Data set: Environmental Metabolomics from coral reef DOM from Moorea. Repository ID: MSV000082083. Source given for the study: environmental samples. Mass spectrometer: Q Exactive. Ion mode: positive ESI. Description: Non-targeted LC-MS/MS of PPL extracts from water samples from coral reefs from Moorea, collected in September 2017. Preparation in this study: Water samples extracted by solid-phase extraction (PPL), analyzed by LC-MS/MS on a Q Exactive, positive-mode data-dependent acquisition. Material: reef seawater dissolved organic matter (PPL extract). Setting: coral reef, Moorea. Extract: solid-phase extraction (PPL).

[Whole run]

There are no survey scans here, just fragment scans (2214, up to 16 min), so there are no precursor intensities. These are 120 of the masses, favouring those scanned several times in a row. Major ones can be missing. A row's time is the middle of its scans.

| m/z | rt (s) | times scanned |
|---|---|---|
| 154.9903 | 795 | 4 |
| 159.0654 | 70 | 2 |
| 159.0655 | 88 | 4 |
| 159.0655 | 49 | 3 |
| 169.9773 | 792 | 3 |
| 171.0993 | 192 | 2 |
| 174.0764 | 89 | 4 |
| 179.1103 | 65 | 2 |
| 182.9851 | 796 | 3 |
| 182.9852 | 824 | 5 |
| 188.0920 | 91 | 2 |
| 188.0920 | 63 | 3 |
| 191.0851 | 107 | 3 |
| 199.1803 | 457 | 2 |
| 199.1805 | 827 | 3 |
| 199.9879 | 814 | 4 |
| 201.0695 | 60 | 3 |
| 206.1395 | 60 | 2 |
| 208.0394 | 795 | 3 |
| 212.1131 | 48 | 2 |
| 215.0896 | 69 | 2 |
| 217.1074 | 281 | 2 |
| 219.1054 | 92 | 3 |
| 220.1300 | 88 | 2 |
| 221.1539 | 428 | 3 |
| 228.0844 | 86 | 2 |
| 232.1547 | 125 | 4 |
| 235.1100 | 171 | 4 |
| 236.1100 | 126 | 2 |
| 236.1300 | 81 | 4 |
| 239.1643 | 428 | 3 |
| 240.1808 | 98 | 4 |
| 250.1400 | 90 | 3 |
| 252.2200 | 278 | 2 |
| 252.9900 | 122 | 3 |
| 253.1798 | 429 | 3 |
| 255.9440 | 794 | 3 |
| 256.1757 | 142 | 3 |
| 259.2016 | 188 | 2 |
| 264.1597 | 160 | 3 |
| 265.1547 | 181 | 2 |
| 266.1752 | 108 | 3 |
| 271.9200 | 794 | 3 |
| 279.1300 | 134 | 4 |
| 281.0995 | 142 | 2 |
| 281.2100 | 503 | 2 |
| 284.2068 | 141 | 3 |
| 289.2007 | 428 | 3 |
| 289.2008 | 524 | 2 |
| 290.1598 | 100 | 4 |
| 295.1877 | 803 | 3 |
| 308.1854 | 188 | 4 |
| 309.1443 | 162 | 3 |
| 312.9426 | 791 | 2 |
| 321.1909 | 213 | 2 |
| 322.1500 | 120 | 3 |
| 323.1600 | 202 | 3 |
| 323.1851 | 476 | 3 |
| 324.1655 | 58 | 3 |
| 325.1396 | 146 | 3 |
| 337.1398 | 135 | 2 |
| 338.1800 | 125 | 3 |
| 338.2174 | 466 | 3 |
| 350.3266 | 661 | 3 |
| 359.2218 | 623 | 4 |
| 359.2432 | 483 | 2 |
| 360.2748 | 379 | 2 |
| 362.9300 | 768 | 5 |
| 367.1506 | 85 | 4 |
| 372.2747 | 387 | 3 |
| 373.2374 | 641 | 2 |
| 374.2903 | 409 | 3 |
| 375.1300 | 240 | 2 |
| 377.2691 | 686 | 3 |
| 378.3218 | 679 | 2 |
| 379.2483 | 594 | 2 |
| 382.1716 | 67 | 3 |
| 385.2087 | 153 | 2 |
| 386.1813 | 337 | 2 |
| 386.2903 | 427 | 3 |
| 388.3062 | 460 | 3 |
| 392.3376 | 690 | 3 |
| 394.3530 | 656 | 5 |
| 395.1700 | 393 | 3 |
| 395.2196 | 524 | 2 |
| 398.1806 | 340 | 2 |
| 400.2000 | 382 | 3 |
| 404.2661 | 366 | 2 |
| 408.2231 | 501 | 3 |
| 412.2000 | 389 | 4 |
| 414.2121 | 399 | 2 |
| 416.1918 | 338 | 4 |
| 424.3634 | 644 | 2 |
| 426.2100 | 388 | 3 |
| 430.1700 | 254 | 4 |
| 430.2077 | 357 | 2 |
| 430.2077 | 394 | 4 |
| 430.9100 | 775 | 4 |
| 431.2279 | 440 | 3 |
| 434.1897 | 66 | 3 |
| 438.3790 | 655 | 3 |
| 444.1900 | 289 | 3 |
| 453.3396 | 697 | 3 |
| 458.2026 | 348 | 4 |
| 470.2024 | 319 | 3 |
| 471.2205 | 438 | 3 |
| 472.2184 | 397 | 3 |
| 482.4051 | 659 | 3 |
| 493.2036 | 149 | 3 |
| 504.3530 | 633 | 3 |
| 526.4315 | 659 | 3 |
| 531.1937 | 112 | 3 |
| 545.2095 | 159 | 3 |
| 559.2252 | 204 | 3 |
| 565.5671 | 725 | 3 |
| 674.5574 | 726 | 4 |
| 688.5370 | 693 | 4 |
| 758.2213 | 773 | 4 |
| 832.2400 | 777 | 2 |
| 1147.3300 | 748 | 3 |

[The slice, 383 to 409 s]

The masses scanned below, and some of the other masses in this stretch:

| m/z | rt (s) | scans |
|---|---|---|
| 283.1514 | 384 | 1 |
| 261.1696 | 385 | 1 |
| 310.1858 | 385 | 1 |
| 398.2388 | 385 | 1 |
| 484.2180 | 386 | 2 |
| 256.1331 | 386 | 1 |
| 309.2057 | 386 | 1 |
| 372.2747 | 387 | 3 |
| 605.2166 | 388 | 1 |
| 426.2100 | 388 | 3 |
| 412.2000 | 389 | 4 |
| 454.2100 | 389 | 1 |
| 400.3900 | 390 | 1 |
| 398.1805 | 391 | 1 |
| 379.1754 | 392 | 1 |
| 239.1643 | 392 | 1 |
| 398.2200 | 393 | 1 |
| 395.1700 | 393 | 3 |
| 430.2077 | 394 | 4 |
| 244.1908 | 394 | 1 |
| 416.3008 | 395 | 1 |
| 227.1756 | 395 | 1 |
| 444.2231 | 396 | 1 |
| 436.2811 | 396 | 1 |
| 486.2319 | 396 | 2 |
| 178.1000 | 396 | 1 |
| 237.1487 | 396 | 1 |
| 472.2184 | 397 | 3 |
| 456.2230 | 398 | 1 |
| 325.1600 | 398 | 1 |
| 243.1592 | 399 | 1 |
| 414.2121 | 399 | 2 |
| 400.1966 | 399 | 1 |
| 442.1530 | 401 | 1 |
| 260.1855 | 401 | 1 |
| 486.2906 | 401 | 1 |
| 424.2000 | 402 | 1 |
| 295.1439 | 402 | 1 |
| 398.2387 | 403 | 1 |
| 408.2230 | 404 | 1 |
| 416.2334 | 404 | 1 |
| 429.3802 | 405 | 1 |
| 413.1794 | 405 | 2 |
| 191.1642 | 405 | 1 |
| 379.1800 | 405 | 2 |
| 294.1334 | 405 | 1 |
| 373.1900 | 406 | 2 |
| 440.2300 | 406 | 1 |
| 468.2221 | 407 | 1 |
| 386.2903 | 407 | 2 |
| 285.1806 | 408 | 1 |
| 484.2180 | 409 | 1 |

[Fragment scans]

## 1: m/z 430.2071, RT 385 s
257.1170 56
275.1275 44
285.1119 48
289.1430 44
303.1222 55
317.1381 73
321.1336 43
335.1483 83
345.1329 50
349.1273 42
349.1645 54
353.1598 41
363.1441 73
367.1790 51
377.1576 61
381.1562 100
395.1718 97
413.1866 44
C20H32NO9+; most likely C20H28O9 as [M+NH4]+. No structure assigned. Confidence 0.97.
Peak assignments: 285.1119: C17H17O4+ | 289.1430: C17H21O4+ | 303.1222: C17H19O5+ | 317.1381: C18H21O5+ | 321.1336: C17H21O6+ | 335.1483: C18H23O6+ | 345.1329: C19H21O6+ | 349.1645: C19H25O6+ | 353.1598: C18H25O7+ | 363.1441: C19H23O7+

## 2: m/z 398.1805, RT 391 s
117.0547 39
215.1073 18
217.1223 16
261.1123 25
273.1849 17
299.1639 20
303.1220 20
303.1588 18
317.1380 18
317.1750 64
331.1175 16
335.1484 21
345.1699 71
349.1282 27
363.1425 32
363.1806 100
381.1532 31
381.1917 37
C19H28NO8+; most likely C19H24O8 as [M+NH4]+. No structure assigned. Confidence 0.96.
Peak assignments: 117.0547: C5H9O3+ | 215.1073: C14H15O2+ | 217.1223: C14H17O2+ | 261.1123: C15H17O4+ | 273.1849: C18H25O2+ | 303.1220: C17H19O5+ | 303.1588: C18H23O4+ | 317.1380: C18H21O5+ | 331.1175: C18H19O6+ | 335.1484: C18H23O6+ | 349.1282: C18H21O7+

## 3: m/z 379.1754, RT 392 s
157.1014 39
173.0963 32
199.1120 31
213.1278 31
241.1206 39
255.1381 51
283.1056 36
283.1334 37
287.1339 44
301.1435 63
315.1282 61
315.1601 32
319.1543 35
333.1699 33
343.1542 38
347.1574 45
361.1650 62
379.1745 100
C20H27O7+; most likely C20H26O7 as [M+H]+. No structure assigned. Confidence 0.96.
Peak assignments: 157.1014: C12H13+ | 173.0963: C12H13O+ | 199.1120: C14H15O+ | 213.1278: C15H17O+ | 255.1381: C17H19O2+ | 283.1334: C18H19O3+ | 301.1435: C18H21O4+ | 315.1601: C19H23O4+ | 319.1543: C18H23O5+ | 333.1699: C19H25O5+ | 343.1542: C20H23O5+ | 361.1650: C20H25O6+ | 379.1745: C20H27O7+ (precursor)

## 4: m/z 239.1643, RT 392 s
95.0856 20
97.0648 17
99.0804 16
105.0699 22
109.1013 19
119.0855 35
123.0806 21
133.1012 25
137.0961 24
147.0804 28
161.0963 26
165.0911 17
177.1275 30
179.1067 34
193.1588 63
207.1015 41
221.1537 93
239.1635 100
The ion is C14H23O3+. Confidence 1.00.
Peak assignments: 95.0856: C7H11+ | 97.0648: C6H9O+ | 99.0804: C6H11O+ | 105.0699: C8H9+ | 109.1013: C8H13+ | 119.0855: C9H11+ | 123.0806: C8H11O+ | 133.1012: C10H13+ | 137.0961: C9H13O+ | 161.0963: C11H13O+ | 165.0911: C10H13O2+ | 177.1275: C12H17O+ | 179.1067: C11H15O2+ | 193.1588: C13H21O+ | 221.1537: C14H21O2+ | 239.1635: C14H23O3+ (precursor)

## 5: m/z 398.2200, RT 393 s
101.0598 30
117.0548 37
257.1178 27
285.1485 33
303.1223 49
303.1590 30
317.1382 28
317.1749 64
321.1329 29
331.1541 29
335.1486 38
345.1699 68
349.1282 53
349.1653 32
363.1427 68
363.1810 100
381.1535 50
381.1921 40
Fragments with one fitting formula: 117.0548 C5H9O3+, 101.0598 C5H9O2+. Formula: undetermined. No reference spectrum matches.

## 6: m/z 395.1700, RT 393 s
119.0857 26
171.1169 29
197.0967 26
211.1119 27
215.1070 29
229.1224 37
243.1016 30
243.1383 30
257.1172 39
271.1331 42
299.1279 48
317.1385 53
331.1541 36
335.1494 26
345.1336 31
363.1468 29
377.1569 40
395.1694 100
Comes out with scan 1, and the two masses fit one molecule, C20H28O9, as [M+NH4]+ there and [M+H-H2O]+ here. That would make the ion C20H27O8+.
Peak assignments: 119.0857: C9H11+ | 171.1169: C13H15+ | 197.0967: C14H13O+ | 211.1119: C15H15O+ | 215.1070: C14H15O2+ | 229.1224: C15H17O2+ | 243.1016: C15H15O3+ | 243.1383: C16H19O2+ | 257.1172: C16H17O3+ | 271.1331: C17H19O3+ | 299.1279: C18H19O4+ | 317.1385: C18H21O5+ | 331.1541: C19H23O5+ | 335.1494: C18H23O6+ | 345.1336: C19H21O6+ | 395.1694: C20H27O8+ (precursor)

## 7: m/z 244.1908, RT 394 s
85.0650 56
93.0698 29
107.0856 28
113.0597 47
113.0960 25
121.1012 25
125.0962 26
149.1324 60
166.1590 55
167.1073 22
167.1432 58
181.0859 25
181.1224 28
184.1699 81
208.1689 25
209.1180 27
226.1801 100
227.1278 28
C13H26NO3+; most likely C13H25NO3 as [M+H]+. No structure assigned. Confidence 0.83.
Peak assignments: 85.0650: C5H9O+ | 93.0698: C7H9+ | 107.0856: C8H11+ | 113.0597: C6H9O2+ | 113.0960: C7H13O+ | 121.1012: C9H13+ | 125.0962: C8H13O+ | 149.1324: C11H17+ | 166.1590: C11H20N+ | 167.1073: C10H15O2+ | 167.1432: C11H19O+ | 181.1224: C11H17O2+ | 184.1699: C11H22NO+ | 208.1689: C13H22NO+ | 226.1801: C13H24NO2+

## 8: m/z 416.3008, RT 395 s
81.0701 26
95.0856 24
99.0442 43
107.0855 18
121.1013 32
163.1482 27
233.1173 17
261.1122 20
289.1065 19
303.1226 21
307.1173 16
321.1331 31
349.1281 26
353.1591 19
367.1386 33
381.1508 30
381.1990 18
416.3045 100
Fragments with one fitting formula: 163.1482 C12H19+, 121.1013 C9H13+, 107.0855 C8H11+, 99.0442 C5H7O2+, 95.0856 C7H11+, 81.0701 C6H9+. Formula: undetermined. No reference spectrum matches.

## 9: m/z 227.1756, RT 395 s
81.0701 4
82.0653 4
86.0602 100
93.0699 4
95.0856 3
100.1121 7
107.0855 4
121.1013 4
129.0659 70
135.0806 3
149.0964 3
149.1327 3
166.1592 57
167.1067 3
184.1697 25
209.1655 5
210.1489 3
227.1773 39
The ion is C12H23N2O2+. Confidence 0.97.
Peak assignments: 82.0653: C5H8N+ | 86.0602: C4H8NO+ | 93.0699: C7H9+ | 100.1121: C6H14N+ | 107.0855: C8H11+ | 129.0659: C5H9N2O2+ | 166.1592: C11H20N+ | 184.1697: C11H22NO+ | 209.1655: C12H21N2O+ | 227.1773: C12H23N2O2+ (precursor)

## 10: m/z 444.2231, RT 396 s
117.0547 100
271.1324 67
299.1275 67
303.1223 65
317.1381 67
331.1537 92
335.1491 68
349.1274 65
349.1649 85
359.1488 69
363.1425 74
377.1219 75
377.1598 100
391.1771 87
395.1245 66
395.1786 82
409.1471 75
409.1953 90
C21H34NO9+; most likely C21H30O9 as [M+NH4]+. No structure assigned. Confidence 0.93.
Peak assignments: 117.0547: C5H9O3+ | 299.1275: C18H19O4+ | 317.1381: C18H21O5+ | 331.1537: C19H23O5+ | 335.1491: C18H23O6+ | 349.1274: C18H21O7+ | 349.1649: C19H25O6+ | 359.1488: C20H23O6+ | 377.1598: C20H25O7+

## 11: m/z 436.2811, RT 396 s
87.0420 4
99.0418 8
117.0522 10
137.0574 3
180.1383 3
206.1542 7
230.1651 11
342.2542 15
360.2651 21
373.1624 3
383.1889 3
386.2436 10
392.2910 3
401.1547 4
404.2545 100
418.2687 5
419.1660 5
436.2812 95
C23H38N3O5+; most likely C23H37N3O5 as [M+H]+. No structure assigned. Confidence 0.76.
Peak assignments: 206.1542: C13H20NO+ | 230.1651: C14H20N3+ | 342.2542: C21H32N3O+ | 360.2651: C21H34N3O2+ | 386.2436: C22H32N3O3+ | 404.2545: C22H34N3O4+ | 436.2812: C23H38N3O5+ (precursor)

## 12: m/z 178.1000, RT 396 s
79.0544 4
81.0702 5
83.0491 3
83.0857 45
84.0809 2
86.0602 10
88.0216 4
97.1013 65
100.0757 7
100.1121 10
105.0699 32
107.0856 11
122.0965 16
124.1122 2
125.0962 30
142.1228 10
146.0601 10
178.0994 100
Tentatively 8-chlorooctanamide, NC(=O)CCCCCCCCl (C8H16ClNO, [M+H]+). Confidence 0.62.
Peak assignments: 79.0544: C6H7+ | 81.0702: C6H9+ | 83.0491: C5H7O+ | 83.0857: C6H11+ | 86.0602: C4H8NO+ | 97.1013: C7H13+ | 100.0757: C5H10NO+ | 100.1121: C6H14N+ | 142.1228: C8H16NO+ | 178.0994: C8H17ClNO+ (precursor)
Ranked candidates for C8H16ClNO [M+H]+: 8-chlorooctanamide, NC(=O)CCCCCCCCl 0.62 | none of these 0.38

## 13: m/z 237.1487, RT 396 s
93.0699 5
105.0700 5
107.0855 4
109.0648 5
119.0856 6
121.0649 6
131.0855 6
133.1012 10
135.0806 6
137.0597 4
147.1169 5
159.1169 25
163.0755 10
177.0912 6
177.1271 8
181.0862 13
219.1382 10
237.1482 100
C14H21O3+; most likely C14H20O3 as [M+H]+. No structure assigned. Confidence 0.90.
Peak assignments: 93.0699: C7H9+ | 105.0700: C8H9+ | 107.0855: C8H11+ | 109.0648: C7H9O+ | 119.0856: C9H11+ | 121.0649: C8H9O+ | 131.0855: C10H11+ | 133.1012: C10H13+ | 135.0806: C9H11O+ | 137.0597: C8H9O2+ | 147.1169: C11H15+ | 159.1169: C12H15+ | 163.0755: C10H11O2+ | 177.0912: C11H13O2+ | 177.1271: C12H17O+ | 181.0862: C10H13O3+ | 219.1382: C14H19O2+ | 237.1482: C14H21O3+ (precursor)

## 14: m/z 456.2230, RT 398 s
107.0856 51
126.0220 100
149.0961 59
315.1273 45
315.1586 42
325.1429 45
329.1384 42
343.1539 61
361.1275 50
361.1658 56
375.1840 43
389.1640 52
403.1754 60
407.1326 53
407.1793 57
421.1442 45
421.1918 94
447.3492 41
C22H34NO9+; most likely C22H30O9 as [M+NH4]+. No structure assigned.

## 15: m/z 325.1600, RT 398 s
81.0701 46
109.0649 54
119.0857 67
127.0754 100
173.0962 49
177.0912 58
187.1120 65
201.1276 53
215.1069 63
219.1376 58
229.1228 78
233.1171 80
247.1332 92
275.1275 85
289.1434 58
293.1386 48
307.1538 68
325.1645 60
Likely calcium adduct ion: CaC12H31NO4S+. Confidence 0.54.

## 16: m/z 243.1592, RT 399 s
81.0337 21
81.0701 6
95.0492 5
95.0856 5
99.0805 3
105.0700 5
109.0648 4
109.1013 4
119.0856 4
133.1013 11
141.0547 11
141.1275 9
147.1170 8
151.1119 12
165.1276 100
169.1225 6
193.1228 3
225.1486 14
C13H23O4+; most likely C13H22O4 as [M+H]+. No structure assigned. Confidence 0.80.
Peak assignments: 81.0337: C5H5O+ | 81.0701: C6H9+ | 95.0492: C6H7O+ | 95.0856: C7H11+ | 105.0700: C8H9+ | 109.0648: C7H9O+ | 109.1013: C8H13+ | 133.1013: C10H13+ | 141.0547: C7H9O3+ | 141.1275: C9H17O+ | 147.1170: C11H15+ | 151.1119: C10H15O+ | 165.1276: C11H17O+ | 169.1225: C10H17O2+ | 225.1486: C13H21O3+

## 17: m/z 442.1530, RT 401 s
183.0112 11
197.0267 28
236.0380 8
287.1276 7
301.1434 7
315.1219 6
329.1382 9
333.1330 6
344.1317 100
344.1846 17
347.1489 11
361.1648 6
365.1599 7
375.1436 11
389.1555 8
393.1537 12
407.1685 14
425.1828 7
Ranked ion formulas (unconfirmed): C20H28NO8S+ 0.61. If C20H28NO8S+: fragment formulas: 393.1537 C20H25O8+, 375.1436 C20H23O7+, 365.1599 C19H25O7+, 361.1648 C20H25O6+, 347.1489 C19H23O6+, 344.1317 C19H22NO3S+, 333.1330 C18H21O6+, 329.1382 C19H21O5+, 301.1434 C18H21O4+, 287.1276 C17H19O4+, 236.0380 C11H10NO3S+, 197.0267 C9H9O3S+, 183.0112 C8H7O3S+. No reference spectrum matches.

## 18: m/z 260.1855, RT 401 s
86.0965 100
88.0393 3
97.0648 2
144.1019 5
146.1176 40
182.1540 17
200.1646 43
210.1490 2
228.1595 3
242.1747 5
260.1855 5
The ion is C13H26NO4+. Confidence 1.00.
Peak assignments: 86.0965: C5H12N+ | 144.1019: C7H14NO2+ | 146.1176: C7H16NO2+ | 182.1540: C11H20NO+ | 200.1646: C11H22NO2+ | 242.1747: C13H24NO3+ | 260.1855: C13H26NO4+ (precursor)

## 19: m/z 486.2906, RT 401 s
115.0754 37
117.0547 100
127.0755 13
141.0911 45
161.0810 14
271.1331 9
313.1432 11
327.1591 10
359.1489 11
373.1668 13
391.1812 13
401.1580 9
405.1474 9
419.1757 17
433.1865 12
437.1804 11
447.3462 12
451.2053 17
C21H44NO11+; most likely C21H40O11 as [M+NH4]+. No structure assigned. Confidence 0.93.
Peak assignments: 115.0754: C6H11O2+ | 117.0547: C5H9O3+ | 127.0755: C7H11O2+ | 141.0911: C8H13O2+ | 161.0810: C7H13O4+

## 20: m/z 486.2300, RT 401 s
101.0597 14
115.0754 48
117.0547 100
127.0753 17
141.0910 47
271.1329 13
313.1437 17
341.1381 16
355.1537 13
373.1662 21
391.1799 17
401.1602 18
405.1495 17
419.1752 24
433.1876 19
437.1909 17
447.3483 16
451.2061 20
Fragments with one fitting formula: 141.0910 C8H13O2+, 127.0753 C7H11O2+, 117.0547 C5H9O3+, 115.0754 C6H11O2+, 101.0597 C5H9O2+. Formula: undetermined. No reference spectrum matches.

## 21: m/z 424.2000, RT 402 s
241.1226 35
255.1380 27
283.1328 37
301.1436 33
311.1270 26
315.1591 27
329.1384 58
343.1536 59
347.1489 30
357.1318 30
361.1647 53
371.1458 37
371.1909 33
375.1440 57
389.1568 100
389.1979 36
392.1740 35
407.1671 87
Neutral losses: CH4O to 392.1740. Formula: undetermined. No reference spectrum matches.

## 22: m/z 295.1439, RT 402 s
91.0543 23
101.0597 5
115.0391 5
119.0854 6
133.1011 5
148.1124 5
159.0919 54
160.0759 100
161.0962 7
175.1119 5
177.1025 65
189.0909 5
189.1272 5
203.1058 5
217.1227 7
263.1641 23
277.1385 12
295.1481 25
C18H19N2O2+; most likely C18H18N2O2 as [M+H]+. No structure assigned. Confidence 0.97.
Peak assignments: 91.0543: C7H7+ | 101.0597: C5H9O2+ | 119.0854: C9H11+ | 133.1011: C10H13+ | 148.1124: C10H14N+ | 159.0919: C10H11N2+ | 160.0759: C10H10NO+ | 175.1119: C12H15O+ | 177.1025: C10H13N2O+ | 189.0909: C12H13O2+ | 217.1227: C14H17O2+
Ranked candidates for C18H18N2O2 [M+H]+: O=C(Cc1ccccc1)NCCc1c[nH]c2ccc(O)cc12 (in silico) 0.06 | N-[2-(2-oxo-1,3-dihydroindol-3-yl)ethyl]-2-phenylacetamide, O=C(Cc1ccccc1)NCCC1C(=O)Nc2ccccc21 0.04 | none of these 0.90

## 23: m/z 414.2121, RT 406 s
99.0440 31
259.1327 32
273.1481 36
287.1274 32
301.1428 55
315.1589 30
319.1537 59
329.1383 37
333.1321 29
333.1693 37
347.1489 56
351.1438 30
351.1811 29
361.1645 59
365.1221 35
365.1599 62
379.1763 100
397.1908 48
C20H32NO8+; most likely C20H28O8 as [M+NH4]+. No structure assigned. Confidence 0.98.
Peak assignments: 99.0440: C5H7O2+ | 273.1481: C17H21O3+ | 287.1274: C17H19O4+ | 301.1428: C18H21O4+ | 315.1589: C19H23O4+ | 319.1537: C18H23O5+ | 329.1383: C19H21O5+ | 333.1693: C19H25O5+ | 347.1489: C19H23O6+ | 351.1438: C18H23O7+ | 351.1811: C19H27O6+ | 361.1645: C20H25O6+ | 365.1599: C19H25O7+ | 379.1763: C20H27O7+

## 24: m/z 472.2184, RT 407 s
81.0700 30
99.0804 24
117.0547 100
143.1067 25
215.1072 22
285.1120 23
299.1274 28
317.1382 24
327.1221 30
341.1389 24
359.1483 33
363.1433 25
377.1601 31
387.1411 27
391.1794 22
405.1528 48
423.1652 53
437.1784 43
C22H34NO10+; most likely C22H30O10 as [M+NH4]+. No structure assigned. Confidence 0.96.
Peak assignments: 81.0700: C6H9+ | 99.0804: C6H11O+ | 117.0547: C5H9O3+ | 143.1067: C8H15O2+ | 215.1072: C14H15O2+ | 327.1221: C19H19O5+ | 341.1389: C20H21O5+ | 359.1483: C20H23O6+ | 363.1433: C19H23O7+ | 377.1601: C20H25O7+ | 423.1652: C21H27O9+

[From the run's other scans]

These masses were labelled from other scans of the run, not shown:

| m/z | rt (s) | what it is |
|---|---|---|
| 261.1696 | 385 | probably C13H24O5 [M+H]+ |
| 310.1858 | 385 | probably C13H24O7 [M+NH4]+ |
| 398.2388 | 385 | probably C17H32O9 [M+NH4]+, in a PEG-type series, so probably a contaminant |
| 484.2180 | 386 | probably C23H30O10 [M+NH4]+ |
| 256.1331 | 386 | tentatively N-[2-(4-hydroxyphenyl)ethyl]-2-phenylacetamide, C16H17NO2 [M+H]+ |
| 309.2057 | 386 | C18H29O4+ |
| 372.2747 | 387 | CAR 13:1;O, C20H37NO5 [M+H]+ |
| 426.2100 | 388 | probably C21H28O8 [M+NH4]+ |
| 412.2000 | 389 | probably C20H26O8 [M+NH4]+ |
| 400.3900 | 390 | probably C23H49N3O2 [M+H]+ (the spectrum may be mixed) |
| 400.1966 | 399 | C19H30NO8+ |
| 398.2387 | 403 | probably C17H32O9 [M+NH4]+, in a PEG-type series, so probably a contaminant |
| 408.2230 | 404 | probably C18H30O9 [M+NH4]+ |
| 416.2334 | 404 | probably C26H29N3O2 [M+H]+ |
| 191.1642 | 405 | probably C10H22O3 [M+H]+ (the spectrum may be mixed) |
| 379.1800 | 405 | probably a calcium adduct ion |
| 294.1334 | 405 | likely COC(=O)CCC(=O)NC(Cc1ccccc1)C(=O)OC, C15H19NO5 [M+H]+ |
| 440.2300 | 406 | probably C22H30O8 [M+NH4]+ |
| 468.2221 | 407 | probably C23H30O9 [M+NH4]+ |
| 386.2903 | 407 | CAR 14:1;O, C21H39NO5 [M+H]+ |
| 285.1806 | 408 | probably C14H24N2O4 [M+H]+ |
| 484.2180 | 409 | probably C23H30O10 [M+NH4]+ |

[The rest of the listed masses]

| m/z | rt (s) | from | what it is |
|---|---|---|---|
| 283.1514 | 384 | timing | probably [M+Na]+ of the molecule that gives 261.1696 (C13H24O5) |
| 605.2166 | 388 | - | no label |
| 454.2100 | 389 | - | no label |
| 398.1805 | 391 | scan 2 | probably C19H24O8 [M+NH4]+ |
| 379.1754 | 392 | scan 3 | probably C20H26O7 [M+H]+ |
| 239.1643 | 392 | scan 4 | C14H23O3+ |
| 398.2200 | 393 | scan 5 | no label |
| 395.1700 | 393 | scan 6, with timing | probably [M+H-H2O]+ of the molecule that gives 430.2077 (C20H28O9) |
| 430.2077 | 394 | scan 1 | probably C20H28O9 [M+NH4]+ |
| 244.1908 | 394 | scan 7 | probably C13H25NO3 [M+H]+ |
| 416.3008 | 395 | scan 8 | no label |
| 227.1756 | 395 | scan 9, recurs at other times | C12H23N2O2+ (perhaps background, or a peak's tail) |
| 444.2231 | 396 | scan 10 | probably C21H30O9 [M+NH4]+ |
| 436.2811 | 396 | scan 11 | probably C23H37N3O5 [M+H]+ |
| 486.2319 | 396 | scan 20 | no label |
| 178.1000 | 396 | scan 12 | tentatively 8-chlorooctanamide, C8H16ClNO [M+H]+ |
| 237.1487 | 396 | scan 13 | probably C14H20O3 [M+H]+ |
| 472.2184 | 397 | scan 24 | probably C22H30O10 [M+NH4]+ |
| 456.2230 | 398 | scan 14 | probably C22H30O9 [M+NH4]+ |
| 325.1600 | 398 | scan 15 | probably a calcium adduct ion |
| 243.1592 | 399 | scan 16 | probably C13H22O4 [M+H]+ |
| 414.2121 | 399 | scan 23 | probably C20H28O8 [M+NH4]+ |
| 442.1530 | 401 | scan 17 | no label |
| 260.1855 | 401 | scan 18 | C13H26NO4+ |
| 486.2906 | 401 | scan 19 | probably C21H40O11 [M+NH4]+, in a PEG-type series, so probably a contaminant |
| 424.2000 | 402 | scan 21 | no label |
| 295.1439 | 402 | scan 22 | probably C18H18N2O2 [M+H]+ |
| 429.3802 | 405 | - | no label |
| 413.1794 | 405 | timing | probably [M+Na]+ of the molecule that gives 408.2230 (C18H30O9) |
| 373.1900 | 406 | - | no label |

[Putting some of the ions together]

- At 385 s, 2 masses probably come from one molecule, C13H24O5: 261.1696 [M+H]+ and 283.1514 [M+Na]+.
- At 394 s, 2 masses probably come from one molecule, C20H28O9: 430.2077 [M+NH4]+ and 395.1700 [M+H-H2O]+.
- At 404 s, 2 masses probably come from one molecule, C18H30O9: 408.2230 [M+NH4]+ and 413.1794 [M+Na]+.